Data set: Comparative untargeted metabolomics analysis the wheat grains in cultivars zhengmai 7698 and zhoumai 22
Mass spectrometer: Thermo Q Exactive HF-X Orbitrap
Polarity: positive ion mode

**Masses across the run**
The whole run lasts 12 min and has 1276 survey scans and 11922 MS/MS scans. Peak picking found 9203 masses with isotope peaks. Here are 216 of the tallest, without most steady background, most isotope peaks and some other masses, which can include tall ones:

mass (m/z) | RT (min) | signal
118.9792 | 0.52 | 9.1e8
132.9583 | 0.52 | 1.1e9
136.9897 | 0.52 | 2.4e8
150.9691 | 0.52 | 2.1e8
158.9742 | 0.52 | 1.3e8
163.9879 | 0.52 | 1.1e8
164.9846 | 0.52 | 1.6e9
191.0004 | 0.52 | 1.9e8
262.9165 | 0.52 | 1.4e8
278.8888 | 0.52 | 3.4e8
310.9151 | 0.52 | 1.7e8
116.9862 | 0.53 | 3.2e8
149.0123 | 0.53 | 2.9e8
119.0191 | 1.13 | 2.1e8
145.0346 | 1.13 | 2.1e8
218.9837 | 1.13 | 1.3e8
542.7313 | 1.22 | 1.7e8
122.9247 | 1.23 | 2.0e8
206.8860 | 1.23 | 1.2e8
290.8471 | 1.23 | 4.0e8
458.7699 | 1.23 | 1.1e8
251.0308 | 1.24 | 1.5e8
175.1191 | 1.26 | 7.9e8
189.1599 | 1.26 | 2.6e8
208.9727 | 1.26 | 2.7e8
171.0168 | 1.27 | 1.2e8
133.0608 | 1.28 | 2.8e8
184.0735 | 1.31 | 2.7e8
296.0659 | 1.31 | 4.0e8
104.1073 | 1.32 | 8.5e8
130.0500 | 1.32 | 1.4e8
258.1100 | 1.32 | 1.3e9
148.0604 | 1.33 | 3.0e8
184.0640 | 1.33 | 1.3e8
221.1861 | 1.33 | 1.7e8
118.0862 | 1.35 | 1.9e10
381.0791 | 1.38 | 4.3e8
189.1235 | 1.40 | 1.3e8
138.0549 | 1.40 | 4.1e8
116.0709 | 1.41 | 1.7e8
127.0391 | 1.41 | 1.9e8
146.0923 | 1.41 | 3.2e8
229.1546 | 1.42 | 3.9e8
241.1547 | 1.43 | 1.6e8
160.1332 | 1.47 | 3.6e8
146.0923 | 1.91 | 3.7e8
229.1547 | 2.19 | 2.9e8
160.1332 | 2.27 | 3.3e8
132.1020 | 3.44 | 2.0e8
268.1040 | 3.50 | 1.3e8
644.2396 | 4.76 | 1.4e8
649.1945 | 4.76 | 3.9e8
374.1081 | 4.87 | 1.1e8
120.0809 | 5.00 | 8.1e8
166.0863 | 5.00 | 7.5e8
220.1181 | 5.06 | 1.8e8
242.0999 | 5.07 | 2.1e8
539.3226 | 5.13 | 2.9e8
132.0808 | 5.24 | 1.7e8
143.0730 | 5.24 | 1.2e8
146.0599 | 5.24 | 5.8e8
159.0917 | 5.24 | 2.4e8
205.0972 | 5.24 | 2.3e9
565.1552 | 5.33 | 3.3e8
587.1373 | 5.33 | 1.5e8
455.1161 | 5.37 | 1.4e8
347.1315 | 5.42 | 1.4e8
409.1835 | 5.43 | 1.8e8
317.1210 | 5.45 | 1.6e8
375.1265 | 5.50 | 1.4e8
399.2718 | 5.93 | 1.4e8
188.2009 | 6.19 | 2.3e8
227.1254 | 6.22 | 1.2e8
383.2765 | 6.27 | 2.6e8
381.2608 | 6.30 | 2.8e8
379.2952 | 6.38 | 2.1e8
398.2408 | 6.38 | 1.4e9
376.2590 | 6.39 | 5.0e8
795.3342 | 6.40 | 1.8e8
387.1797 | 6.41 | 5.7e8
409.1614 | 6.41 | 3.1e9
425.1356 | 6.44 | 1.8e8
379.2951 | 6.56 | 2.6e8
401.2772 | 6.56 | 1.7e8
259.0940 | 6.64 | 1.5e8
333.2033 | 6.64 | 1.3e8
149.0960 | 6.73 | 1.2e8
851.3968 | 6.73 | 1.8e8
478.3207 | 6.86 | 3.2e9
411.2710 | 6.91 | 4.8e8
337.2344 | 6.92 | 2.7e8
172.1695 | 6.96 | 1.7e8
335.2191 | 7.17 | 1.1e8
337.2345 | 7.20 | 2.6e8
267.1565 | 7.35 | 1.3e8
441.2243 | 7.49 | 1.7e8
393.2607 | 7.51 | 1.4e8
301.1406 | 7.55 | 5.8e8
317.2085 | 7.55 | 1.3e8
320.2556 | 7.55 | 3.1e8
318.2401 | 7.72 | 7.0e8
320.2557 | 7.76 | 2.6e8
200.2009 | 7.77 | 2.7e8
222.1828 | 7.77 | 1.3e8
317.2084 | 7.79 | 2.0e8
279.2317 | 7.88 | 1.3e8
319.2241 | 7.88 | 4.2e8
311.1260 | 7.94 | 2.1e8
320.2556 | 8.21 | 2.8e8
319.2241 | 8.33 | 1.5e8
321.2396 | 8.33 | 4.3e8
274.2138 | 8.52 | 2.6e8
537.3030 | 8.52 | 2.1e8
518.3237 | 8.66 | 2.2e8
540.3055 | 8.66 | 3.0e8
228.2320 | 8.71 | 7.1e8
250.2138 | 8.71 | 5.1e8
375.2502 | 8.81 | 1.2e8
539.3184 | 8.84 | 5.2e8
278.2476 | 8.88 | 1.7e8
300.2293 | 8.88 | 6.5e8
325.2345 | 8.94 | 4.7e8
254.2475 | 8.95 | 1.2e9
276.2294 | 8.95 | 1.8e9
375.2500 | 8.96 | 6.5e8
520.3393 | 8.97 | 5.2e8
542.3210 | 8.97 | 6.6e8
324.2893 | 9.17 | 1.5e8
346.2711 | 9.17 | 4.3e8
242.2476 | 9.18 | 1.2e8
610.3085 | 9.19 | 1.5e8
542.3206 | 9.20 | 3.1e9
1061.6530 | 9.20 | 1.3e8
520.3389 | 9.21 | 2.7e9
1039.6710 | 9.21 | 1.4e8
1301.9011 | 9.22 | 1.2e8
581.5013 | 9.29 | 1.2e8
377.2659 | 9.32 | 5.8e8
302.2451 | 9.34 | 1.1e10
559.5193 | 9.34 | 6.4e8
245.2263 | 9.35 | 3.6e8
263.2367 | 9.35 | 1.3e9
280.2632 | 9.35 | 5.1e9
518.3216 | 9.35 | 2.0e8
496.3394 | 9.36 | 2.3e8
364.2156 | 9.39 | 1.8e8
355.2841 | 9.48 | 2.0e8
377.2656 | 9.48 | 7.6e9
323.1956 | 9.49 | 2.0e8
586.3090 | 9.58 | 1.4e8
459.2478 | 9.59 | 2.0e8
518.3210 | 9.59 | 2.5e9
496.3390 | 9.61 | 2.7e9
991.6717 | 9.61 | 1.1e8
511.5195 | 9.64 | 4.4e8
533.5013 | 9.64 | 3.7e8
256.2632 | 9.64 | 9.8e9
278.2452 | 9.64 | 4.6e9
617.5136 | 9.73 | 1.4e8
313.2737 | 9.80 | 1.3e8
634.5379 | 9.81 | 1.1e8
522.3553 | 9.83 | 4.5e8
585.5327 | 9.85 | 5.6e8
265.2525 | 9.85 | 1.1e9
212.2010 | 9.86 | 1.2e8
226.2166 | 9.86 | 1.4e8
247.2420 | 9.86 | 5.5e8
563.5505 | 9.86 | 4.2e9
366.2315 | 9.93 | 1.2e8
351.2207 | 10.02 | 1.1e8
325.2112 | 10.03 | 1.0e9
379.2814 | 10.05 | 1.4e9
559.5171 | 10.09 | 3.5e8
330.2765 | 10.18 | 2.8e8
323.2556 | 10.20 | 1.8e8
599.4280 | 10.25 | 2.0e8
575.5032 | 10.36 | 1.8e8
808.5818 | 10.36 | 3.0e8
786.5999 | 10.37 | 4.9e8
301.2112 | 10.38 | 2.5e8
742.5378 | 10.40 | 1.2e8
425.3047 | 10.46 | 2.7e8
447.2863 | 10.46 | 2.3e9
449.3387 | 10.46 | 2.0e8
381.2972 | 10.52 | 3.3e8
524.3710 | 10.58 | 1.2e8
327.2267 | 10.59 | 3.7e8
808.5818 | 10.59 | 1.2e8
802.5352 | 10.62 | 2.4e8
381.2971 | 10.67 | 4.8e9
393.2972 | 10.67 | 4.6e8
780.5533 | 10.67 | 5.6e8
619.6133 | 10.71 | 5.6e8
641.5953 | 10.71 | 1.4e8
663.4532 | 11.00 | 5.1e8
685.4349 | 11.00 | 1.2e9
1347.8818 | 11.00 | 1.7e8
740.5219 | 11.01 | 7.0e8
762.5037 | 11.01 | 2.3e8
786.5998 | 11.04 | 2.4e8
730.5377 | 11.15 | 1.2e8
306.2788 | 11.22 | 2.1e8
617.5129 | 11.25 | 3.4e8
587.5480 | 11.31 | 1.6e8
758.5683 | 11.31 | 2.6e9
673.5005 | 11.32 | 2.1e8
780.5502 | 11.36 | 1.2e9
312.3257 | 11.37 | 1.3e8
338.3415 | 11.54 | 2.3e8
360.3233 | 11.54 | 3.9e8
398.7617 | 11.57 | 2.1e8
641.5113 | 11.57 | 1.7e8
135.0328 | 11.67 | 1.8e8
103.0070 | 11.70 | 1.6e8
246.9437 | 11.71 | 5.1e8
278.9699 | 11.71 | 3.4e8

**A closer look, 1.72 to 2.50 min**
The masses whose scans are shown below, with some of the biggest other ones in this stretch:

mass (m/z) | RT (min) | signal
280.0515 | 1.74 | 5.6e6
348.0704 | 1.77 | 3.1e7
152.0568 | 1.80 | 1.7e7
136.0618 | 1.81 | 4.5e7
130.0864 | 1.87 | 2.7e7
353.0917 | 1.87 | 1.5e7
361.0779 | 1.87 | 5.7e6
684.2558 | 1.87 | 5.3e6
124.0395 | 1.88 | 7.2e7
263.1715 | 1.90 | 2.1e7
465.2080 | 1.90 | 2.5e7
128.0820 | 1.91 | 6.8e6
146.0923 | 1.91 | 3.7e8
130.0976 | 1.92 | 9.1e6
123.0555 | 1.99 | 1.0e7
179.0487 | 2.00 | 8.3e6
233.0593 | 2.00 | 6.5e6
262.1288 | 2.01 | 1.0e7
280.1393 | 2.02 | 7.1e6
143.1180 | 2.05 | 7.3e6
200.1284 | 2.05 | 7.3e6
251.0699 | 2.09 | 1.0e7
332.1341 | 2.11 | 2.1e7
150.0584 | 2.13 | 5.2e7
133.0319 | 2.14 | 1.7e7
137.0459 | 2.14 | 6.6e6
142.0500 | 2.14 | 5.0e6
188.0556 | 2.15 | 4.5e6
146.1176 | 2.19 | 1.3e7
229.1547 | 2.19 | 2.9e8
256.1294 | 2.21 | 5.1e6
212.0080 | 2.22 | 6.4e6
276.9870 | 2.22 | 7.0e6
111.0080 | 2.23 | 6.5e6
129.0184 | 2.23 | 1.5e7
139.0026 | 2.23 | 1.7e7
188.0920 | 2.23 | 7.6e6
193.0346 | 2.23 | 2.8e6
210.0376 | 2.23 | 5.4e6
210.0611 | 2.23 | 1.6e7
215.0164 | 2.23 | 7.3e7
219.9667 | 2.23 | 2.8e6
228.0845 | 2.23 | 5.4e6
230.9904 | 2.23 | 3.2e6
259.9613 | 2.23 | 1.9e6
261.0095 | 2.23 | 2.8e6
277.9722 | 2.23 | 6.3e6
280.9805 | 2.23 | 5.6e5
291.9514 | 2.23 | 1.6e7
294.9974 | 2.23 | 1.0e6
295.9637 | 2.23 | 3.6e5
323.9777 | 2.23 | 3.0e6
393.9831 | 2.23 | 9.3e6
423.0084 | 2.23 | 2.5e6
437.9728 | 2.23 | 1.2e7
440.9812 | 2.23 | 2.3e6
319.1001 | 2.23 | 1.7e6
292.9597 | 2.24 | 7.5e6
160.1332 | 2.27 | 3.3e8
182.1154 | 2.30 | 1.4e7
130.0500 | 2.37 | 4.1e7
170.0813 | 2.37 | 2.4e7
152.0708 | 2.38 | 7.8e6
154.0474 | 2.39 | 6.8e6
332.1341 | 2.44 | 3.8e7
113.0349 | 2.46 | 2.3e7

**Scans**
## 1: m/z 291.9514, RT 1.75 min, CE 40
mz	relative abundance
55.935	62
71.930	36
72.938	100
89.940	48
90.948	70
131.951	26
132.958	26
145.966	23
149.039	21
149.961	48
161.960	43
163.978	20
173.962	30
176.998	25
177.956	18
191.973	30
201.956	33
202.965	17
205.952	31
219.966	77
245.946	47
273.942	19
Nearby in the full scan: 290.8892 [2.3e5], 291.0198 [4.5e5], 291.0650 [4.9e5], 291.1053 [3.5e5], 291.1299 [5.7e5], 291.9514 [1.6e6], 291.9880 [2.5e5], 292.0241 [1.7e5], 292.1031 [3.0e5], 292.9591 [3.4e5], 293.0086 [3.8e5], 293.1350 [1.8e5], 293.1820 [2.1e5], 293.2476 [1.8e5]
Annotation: Reads as inorganic or metal-containing ion. Confidence 0.80.

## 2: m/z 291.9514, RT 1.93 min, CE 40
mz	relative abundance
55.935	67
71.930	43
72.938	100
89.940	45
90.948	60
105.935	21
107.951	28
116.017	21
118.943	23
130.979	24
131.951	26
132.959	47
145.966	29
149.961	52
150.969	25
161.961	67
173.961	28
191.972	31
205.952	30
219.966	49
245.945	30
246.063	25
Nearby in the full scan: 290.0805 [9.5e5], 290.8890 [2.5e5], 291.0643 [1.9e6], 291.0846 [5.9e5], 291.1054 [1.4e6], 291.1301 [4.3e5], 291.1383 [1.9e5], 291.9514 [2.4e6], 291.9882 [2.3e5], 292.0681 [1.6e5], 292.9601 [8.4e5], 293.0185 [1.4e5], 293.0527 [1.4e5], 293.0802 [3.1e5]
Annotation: Reads as inorganic or metal-containing ion. Confidence 0.80.

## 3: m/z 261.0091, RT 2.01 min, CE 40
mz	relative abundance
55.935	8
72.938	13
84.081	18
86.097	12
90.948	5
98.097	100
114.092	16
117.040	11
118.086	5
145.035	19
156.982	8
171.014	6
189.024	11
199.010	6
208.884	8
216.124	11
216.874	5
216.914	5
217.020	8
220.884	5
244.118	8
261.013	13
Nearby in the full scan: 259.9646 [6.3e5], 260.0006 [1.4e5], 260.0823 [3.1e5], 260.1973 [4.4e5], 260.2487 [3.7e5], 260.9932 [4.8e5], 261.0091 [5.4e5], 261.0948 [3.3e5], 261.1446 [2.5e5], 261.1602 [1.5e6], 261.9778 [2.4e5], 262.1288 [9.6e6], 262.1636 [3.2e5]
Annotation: No confident formula. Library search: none. The spectrum may be mixed.

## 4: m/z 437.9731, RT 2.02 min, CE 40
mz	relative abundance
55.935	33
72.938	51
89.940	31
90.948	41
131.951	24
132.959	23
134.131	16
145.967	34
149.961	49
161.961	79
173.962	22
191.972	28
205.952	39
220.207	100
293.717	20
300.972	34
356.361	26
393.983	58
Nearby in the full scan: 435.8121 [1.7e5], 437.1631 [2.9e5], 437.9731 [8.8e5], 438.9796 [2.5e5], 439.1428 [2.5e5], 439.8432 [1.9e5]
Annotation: Reads as inorganic or metal-containing ion. Confidence 0.65.

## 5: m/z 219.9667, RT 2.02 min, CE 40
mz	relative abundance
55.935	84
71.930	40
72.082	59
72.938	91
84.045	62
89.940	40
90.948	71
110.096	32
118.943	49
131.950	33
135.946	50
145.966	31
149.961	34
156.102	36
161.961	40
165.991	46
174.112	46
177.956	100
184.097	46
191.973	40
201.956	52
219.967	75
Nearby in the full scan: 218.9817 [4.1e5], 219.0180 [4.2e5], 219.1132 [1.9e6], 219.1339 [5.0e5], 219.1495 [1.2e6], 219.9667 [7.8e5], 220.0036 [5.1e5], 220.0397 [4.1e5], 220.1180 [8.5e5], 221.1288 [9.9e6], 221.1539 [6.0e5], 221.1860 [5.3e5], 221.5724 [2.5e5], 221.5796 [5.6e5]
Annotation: Reads as inorganic or metal-containing ion. Confidence 0.80. The spectrum may be mixed.

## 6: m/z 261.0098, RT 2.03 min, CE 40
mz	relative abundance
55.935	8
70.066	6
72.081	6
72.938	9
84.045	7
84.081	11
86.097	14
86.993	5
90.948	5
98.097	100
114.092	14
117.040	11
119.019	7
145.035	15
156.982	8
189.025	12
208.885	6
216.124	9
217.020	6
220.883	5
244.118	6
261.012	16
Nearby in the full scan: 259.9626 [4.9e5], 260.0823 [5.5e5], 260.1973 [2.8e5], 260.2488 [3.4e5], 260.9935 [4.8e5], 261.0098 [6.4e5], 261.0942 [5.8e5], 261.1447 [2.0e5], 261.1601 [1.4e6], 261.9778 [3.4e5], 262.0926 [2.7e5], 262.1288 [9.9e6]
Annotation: No confident formula. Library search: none. The spectrum may be mixed.

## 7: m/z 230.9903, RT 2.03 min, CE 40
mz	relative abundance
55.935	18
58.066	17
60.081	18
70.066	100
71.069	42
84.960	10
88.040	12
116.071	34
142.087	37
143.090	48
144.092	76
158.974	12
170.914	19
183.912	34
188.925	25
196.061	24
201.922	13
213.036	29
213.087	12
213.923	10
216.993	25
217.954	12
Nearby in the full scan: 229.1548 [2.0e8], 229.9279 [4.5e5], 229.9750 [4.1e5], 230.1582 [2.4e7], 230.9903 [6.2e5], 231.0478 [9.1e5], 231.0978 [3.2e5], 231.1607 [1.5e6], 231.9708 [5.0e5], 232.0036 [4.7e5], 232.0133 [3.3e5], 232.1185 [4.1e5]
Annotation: No confident formula. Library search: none. The spectrum may be mixed.

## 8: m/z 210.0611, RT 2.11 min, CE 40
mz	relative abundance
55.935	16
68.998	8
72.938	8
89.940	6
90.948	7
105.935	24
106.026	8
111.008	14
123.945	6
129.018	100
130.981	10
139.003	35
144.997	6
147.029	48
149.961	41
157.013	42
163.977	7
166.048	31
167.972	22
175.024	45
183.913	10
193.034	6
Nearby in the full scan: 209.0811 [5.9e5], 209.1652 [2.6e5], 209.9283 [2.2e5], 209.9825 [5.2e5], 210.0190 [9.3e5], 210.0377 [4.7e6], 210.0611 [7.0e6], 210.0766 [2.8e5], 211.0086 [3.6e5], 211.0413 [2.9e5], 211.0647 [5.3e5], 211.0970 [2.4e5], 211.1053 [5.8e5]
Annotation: [M+NH4]+ of C6H8O7; a weak lead is Citric acid, O=C(O)CC(O)(CC(=O)O)C(=O)O or something close to it. Confidence 0.60. The spectrum may be mixed.
Assigned peaks:
- m/z 68.998 C3HO2+
- m/z 111.008 C5H3O3+
- m/z 129.018 C5H5O4+
- m/z 147.029 C5H7O5+ loss of CH5NO2
- m/z 157.013 C6H5O5+ loss of 2 H2O + NH3
- m/z 175.024 C6H7O6+ loss of H2O + NH3
- m/z 193.034 C6H9O7+ loss of NH3
Structure candidates for C6H8O7 [M+NH4]+, most likely first:
- 0.26 Citric acid, O=C(O)CC(O)(CC(=O)O)C(=O)O
- 0.74 other

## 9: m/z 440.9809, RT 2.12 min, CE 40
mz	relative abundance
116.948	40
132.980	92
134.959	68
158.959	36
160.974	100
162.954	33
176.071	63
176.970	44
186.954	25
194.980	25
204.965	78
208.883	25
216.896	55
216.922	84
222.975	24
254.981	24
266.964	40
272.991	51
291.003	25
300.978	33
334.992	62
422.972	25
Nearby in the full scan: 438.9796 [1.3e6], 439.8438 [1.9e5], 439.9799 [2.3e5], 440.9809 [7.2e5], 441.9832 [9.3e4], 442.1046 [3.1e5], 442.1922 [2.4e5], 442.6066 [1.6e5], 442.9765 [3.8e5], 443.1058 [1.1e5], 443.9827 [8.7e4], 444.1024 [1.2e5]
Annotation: Reads as inorganic or metal-containing ion. Confidence 0.65.

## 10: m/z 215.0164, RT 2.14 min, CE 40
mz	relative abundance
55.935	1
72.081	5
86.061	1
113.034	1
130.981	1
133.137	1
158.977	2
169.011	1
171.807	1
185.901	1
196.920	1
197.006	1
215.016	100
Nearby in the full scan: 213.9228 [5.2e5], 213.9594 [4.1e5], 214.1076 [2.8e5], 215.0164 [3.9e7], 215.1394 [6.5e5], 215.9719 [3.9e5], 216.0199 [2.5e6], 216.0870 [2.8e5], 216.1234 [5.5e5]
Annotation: Elutes with scan 8, and the two masses fit one molecule, C6H8O7, as [M+NH4]+ there and [M+Na]+ here. So this ion is probably C6H8NaO7+.

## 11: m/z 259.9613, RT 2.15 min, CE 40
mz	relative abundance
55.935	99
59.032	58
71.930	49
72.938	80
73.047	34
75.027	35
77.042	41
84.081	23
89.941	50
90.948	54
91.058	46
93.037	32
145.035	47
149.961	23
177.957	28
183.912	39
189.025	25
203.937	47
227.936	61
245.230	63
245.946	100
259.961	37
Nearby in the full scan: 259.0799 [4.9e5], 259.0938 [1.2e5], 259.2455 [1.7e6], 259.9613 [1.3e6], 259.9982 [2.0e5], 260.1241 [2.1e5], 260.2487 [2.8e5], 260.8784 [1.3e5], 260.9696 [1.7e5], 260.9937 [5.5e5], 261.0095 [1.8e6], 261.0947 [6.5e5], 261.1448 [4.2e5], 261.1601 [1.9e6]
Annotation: Likely iron adduct ion: FeC4H11NO6Cl+. Confidence 0.89. The spectrum may be mixed.

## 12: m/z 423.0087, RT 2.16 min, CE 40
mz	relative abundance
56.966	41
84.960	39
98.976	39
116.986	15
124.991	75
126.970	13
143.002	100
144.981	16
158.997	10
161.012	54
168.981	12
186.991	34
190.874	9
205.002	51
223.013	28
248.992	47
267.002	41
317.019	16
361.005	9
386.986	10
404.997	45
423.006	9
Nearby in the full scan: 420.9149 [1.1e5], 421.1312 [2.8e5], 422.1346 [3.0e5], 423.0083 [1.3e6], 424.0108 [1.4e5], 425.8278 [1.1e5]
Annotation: Likely calcium adduct ion: CaC13H14NO11Na+. Confidence 0.69.

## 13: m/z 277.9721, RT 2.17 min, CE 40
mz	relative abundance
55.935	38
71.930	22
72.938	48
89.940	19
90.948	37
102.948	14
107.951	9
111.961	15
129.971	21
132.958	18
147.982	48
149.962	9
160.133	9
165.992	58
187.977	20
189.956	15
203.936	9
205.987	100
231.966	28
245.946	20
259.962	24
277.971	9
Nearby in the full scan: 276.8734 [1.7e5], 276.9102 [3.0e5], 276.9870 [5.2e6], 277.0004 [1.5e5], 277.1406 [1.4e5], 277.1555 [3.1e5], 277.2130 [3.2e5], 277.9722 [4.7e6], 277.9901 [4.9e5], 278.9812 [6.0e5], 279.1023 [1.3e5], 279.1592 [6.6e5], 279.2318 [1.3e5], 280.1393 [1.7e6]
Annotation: Reads as inorganic or metal-containing ion. Confidence 0.80.

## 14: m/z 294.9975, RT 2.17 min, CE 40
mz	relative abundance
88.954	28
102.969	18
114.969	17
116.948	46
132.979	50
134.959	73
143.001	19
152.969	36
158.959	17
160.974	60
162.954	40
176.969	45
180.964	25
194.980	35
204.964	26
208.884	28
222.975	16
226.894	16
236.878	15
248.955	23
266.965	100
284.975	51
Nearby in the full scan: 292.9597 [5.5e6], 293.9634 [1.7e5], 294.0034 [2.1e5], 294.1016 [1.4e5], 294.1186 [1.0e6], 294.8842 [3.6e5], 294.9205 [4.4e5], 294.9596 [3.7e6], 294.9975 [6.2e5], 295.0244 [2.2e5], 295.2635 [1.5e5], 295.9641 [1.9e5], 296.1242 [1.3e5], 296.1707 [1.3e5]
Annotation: Reads as inorganic or metal-containing ion. Confidence 0.80. The spectrum may be mixed.

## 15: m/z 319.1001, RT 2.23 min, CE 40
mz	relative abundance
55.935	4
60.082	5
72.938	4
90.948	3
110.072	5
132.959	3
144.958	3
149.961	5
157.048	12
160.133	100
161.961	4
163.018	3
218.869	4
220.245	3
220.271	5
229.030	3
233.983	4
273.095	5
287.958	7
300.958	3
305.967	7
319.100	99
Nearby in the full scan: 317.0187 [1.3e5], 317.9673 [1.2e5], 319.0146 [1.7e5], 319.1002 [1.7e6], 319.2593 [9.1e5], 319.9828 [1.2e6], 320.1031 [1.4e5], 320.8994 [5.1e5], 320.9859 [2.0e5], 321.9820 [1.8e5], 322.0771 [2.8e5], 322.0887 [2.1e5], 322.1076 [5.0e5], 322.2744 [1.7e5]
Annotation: Ion formula probably C11H20NaO9+. This spectrum alone may not be enough to confirm it.

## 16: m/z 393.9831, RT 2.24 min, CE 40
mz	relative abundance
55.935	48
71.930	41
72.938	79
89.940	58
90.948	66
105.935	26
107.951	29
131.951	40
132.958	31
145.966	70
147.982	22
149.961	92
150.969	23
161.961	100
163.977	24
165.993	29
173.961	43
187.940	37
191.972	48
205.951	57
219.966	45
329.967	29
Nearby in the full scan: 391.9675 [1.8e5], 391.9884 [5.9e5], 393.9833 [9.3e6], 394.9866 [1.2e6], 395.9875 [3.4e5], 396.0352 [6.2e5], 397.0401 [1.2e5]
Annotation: Reads as inorganic or metal-containing ion. Confidence 0.80.

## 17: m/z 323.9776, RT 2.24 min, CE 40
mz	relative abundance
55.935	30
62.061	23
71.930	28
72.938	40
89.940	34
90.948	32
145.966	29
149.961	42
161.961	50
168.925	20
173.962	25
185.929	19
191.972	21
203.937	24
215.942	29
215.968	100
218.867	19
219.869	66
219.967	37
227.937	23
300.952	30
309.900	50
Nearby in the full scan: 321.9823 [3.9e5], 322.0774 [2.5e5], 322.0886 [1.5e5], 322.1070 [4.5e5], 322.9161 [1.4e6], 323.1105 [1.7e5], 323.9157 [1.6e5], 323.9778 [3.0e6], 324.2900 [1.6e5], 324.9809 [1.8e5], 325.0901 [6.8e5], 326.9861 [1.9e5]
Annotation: Reads as inorganic or metal-containing ion. Confidence 0.80.

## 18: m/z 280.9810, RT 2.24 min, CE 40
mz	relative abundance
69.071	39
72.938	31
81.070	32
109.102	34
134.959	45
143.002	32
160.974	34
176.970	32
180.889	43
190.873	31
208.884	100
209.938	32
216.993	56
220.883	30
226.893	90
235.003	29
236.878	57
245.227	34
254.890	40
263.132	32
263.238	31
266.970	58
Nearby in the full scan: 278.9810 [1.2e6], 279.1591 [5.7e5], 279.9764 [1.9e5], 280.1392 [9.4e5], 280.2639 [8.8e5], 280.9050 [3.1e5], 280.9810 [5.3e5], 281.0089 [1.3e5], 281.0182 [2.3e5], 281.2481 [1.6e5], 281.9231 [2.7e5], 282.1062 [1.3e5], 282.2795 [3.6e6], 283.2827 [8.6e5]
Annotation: Reads as inorganic or metal-containing ion. Confidence 0.80. The spectrum may be mixed.

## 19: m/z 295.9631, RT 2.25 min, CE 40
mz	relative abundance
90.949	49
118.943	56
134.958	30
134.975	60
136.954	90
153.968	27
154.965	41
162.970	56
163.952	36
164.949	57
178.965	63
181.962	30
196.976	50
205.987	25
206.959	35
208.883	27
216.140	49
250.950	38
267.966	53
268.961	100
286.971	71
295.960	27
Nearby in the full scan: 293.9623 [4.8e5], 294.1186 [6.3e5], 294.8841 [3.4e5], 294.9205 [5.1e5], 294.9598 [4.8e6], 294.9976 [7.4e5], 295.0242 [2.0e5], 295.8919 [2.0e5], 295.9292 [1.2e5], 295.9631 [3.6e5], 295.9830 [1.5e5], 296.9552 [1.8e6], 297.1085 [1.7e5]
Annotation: Reads as inorganic or metal-containing ion. Confidence 0.65. The spectrum may be mixed.

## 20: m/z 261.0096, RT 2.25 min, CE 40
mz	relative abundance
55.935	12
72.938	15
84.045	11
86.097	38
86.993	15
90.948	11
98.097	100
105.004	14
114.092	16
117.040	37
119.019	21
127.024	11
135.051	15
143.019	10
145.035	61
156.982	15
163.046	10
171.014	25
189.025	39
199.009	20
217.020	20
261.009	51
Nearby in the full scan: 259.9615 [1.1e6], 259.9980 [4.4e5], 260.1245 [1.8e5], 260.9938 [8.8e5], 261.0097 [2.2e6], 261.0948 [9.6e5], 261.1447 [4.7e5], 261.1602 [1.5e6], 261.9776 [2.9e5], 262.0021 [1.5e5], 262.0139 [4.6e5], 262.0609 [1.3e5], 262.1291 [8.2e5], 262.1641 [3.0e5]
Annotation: No confident formula. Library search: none. The spectrum may be mixed.

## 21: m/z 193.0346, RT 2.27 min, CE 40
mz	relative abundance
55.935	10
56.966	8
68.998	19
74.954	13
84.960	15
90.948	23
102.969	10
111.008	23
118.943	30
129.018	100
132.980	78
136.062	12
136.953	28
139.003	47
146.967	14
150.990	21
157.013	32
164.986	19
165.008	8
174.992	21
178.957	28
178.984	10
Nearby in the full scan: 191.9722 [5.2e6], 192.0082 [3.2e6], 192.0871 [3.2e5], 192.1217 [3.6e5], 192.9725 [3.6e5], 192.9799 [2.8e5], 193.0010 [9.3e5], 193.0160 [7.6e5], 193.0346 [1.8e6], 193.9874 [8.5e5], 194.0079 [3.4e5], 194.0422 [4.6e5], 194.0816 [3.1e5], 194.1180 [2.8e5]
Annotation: Comes out with scan 8, and the two masses fit one molecule, C6H8O7, as [M+NH4]+ there and [M+H]+ here. The ion is then C6H9O7+.

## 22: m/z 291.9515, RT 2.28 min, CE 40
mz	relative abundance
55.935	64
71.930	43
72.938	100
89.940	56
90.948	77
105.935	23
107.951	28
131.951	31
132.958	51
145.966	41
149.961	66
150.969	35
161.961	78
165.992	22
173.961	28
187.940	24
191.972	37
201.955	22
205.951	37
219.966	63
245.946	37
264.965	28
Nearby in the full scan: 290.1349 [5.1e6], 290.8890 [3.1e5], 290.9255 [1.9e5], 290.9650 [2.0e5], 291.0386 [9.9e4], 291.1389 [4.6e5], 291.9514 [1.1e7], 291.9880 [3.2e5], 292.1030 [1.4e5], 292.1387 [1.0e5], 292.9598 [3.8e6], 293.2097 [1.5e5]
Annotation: Reads as inorganic or metal-containing ion. Confidence 0.80.

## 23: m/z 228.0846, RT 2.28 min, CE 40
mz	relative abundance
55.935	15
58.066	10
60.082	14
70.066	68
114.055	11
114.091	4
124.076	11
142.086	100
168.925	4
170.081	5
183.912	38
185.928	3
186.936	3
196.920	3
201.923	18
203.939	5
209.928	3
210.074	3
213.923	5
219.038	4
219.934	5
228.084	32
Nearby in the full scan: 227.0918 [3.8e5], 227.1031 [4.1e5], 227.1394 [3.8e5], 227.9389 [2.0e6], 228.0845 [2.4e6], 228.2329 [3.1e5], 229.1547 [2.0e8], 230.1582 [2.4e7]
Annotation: Ion formula probably C8H15NNaO5+. This ion alone may not settle the call. Confidence 0.82. The spectrum may be mixed.
Assigned peaks:
- m/z 58.066 C3H8N+
- m/z 60.082 C3H10N+
- m/z 70.066 C4H8N+
- m/z 114.055 C5H8NO2+
- m/z 114.091 C6H12NO+
- m/z 124.076 C7H10NO+
- m/z 142.086 C7H12NO2+ loss of CH3NaO3
- m/z 170.081 C8H12NO3+
- m/z 228.084 C8H15NNaO5+ (precursor)

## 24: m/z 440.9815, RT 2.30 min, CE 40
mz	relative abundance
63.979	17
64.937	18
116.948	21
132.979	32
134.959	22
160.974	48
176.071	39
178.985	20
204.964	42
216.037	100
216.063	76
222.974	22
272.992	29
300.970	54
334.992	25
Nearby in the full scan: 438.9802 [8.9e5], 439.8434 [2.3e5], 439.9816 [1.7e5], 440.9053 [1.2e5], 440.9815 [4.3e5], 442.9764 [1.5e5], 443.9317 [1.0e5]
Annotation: Reads as inorganic or metal-containing ion. Confidence 0.65.

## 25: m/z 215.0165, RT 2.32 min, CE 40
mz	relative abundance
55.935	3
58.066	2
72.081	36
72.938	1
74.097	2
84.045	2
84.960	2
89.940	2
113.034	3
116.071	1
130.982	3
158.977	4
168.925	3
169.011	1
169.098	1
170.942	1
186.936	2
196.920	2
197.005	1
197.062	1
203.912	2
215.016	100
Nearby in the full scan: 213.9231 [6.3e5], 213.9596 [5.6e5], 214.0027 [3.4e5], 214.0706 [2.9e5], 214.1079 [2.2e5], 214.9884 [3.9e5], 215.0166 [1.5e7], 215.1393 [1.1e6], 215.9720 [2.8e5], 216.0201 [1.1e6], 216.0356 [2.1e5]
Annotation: This mass peaks at the same time as that of scan 8, and the two masses fit one molecule, C6H8O7, as [M+NH4]+ there and [M+Na]+ here. That would make the ion C6H8NaO7+.

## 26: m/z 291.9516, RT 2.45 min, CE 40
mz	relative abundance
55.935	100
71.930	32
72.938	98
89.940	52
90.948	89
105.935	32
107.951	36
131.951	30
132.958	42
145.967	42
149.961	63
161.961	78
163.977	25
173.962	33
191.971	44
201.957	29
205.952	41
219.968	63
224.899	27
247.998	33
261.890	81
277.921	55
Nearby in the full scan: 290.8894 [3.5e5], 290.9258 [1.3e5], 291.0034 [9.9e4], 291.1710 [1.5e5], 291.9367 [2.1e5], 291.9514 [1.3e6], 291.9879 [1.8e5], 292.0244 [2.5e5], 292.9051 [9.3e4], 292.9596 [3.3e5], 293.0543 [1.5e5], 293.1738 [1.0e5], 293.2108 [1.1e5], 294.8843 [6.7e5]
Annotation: Reads as inorganic or metal-containing ion. Confidence 0.80.

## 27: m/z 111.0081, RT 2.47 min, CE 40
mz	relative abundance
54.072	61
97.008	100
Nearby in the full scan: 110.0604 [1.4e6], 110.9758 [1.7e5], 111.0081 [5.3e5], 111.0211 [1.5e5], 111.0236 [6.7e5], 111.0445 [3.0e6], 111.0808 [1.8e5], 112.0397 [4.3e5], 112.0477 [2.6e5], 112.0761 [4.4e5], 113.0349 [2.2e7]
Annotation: Ion formula probably C5H3O3+. Possibly formed in the source. The spectrum may be mixed.

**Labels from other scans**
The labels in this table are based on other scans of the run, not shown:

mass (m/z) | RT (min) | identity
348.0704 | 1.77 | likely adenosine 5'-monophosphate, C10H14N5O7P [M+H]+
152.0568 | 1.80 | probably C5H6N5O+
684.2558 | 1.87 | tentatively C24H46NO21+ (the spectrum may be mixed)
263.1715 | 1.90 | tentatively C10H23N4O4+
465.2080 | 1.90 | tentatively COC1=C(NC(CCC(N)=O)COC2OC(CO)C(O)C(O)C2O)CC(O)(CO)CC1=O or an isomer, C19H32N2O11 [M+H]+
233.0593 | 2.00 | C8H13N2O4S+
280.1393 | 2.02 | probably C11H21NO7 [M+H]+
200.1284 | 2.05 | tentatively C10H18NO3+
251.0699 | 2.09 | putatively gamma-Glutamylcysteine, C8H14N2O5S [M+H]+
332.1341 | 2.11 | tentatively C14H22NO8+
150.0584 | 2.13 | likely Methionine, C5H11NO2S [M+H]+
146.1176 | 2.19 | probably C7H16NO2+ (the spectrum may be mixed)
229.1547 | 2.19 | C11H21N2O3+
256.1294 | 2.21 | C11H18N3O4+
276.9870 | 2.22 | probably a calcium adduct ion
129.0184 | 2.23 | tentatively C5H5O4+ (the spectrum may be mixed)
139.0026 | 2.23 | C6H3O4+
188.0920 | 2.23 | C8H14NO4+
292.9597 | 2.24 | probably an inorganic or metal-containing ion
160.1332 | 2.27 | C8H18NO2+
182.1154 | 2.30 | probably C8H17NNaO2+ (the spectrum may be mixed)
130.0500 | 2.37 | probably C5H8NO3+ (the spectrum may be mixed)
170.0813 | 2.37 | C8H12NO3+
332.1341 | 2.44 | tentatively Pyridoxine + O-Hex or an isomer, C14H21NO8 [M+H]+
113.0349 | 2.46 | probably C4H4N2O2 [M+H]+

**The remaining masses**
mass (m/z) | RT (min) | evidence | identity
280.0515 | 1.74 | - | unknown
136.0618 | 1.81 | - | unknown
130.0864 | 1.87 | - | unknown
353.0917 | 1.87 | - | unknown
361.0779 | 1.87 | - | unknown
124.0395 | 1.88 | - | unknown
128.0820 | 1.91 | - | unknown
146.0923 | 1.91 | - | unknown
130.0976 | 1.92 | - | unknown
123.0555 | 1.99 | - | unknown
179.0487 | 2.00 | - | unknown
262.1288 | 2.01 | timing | probably [M+H-H2O]+ of the molecule that gives 280.1393 (C11H21NO7)
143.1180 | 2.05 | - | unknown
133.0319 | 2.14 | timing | probably [M+H-NH3]+ of the molecule that gives 150.0584 (likely Methionine)
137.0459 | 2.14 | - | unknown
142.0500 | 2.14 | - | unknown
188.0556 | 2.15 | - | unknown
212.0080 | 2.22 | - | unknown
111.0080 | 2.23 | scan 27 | tentatively C5H3O3+ (the spectrum may be mixed)
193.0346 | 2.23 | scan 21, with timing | probably [M+H]+ of the molecule that gives 210.0611 (tentatively Citric acid or an isomer)
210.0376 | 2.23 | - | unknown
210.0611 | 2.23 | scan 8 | tentatively Citric acid or an isomer, C6H8O7 [M+NH4]+ (the spectrum may be mixed)
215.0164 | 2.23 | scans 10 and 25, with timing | probably [M+Na]+ of the molecule that gives 210.0611 (tentatively Citric acid or an isomer)
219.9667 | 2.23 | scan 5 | probably an inorganic or metal-containing ion
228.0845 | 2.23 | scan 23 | tentatively C8H15NNaO5+ (the spectrum may be mixed)
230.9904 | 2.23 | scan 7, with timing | probably [M+K]+ of the molecule that gives 210.0611 (tentatively Citric acid or an isomer)
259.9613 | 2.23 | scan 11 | probably an iron adduct ion
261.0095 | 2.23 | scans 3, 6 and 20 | unknown
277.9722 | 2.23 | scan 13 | probably an inorganic or metal-containing ion
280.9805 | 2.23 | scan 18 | probably an inorganic or metal-containing ion
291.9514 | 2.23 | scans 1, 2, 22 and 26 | probably an inorganic or metal-containing ion
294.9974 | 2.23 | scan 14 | probably an inorganic or metal-containing ion
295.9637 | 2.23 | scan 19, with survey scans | probably an isotope peak of 292.9597
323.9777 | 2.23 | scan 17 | probably an inorganic or metal-containing ion
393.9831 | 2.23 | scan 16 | probably an inorganic or metal-containing ion
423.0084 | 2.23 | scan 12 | probably a calcium adduct ion
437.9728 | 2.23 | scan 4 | probably an inorganic or metal-containing ion
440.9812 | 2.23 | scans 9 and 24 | probably an inorganic or metal-containing ion
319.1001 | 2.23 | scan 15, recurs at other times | tentatively C11H20NaO9+ (perhaps background, or a peak's tail)
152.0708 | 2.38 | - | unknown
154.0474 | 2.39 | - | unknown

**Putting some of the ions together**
- At 2.02 min, 2 masses probably come from one molecule, C11H21NO7: 280.1393 [M+H]+ and 262.1288 [M+H-H2O]+.
- At 2.13 min, 2 masses probably come from one molecule, likely Methionine (C5H11NO2S): 150.0584 [M+H]+ and 133.0319 [M+H-NH3]+.
- At 2.23 min, 4 masses probably come from one molecule, tentatively Citric acid or an isomer (C6H8O7): 210.0611 [M+NH4]+, 193.0346 [M+H]+, 215.0164 [M+Na]+ and 230.9904 [M+K]+.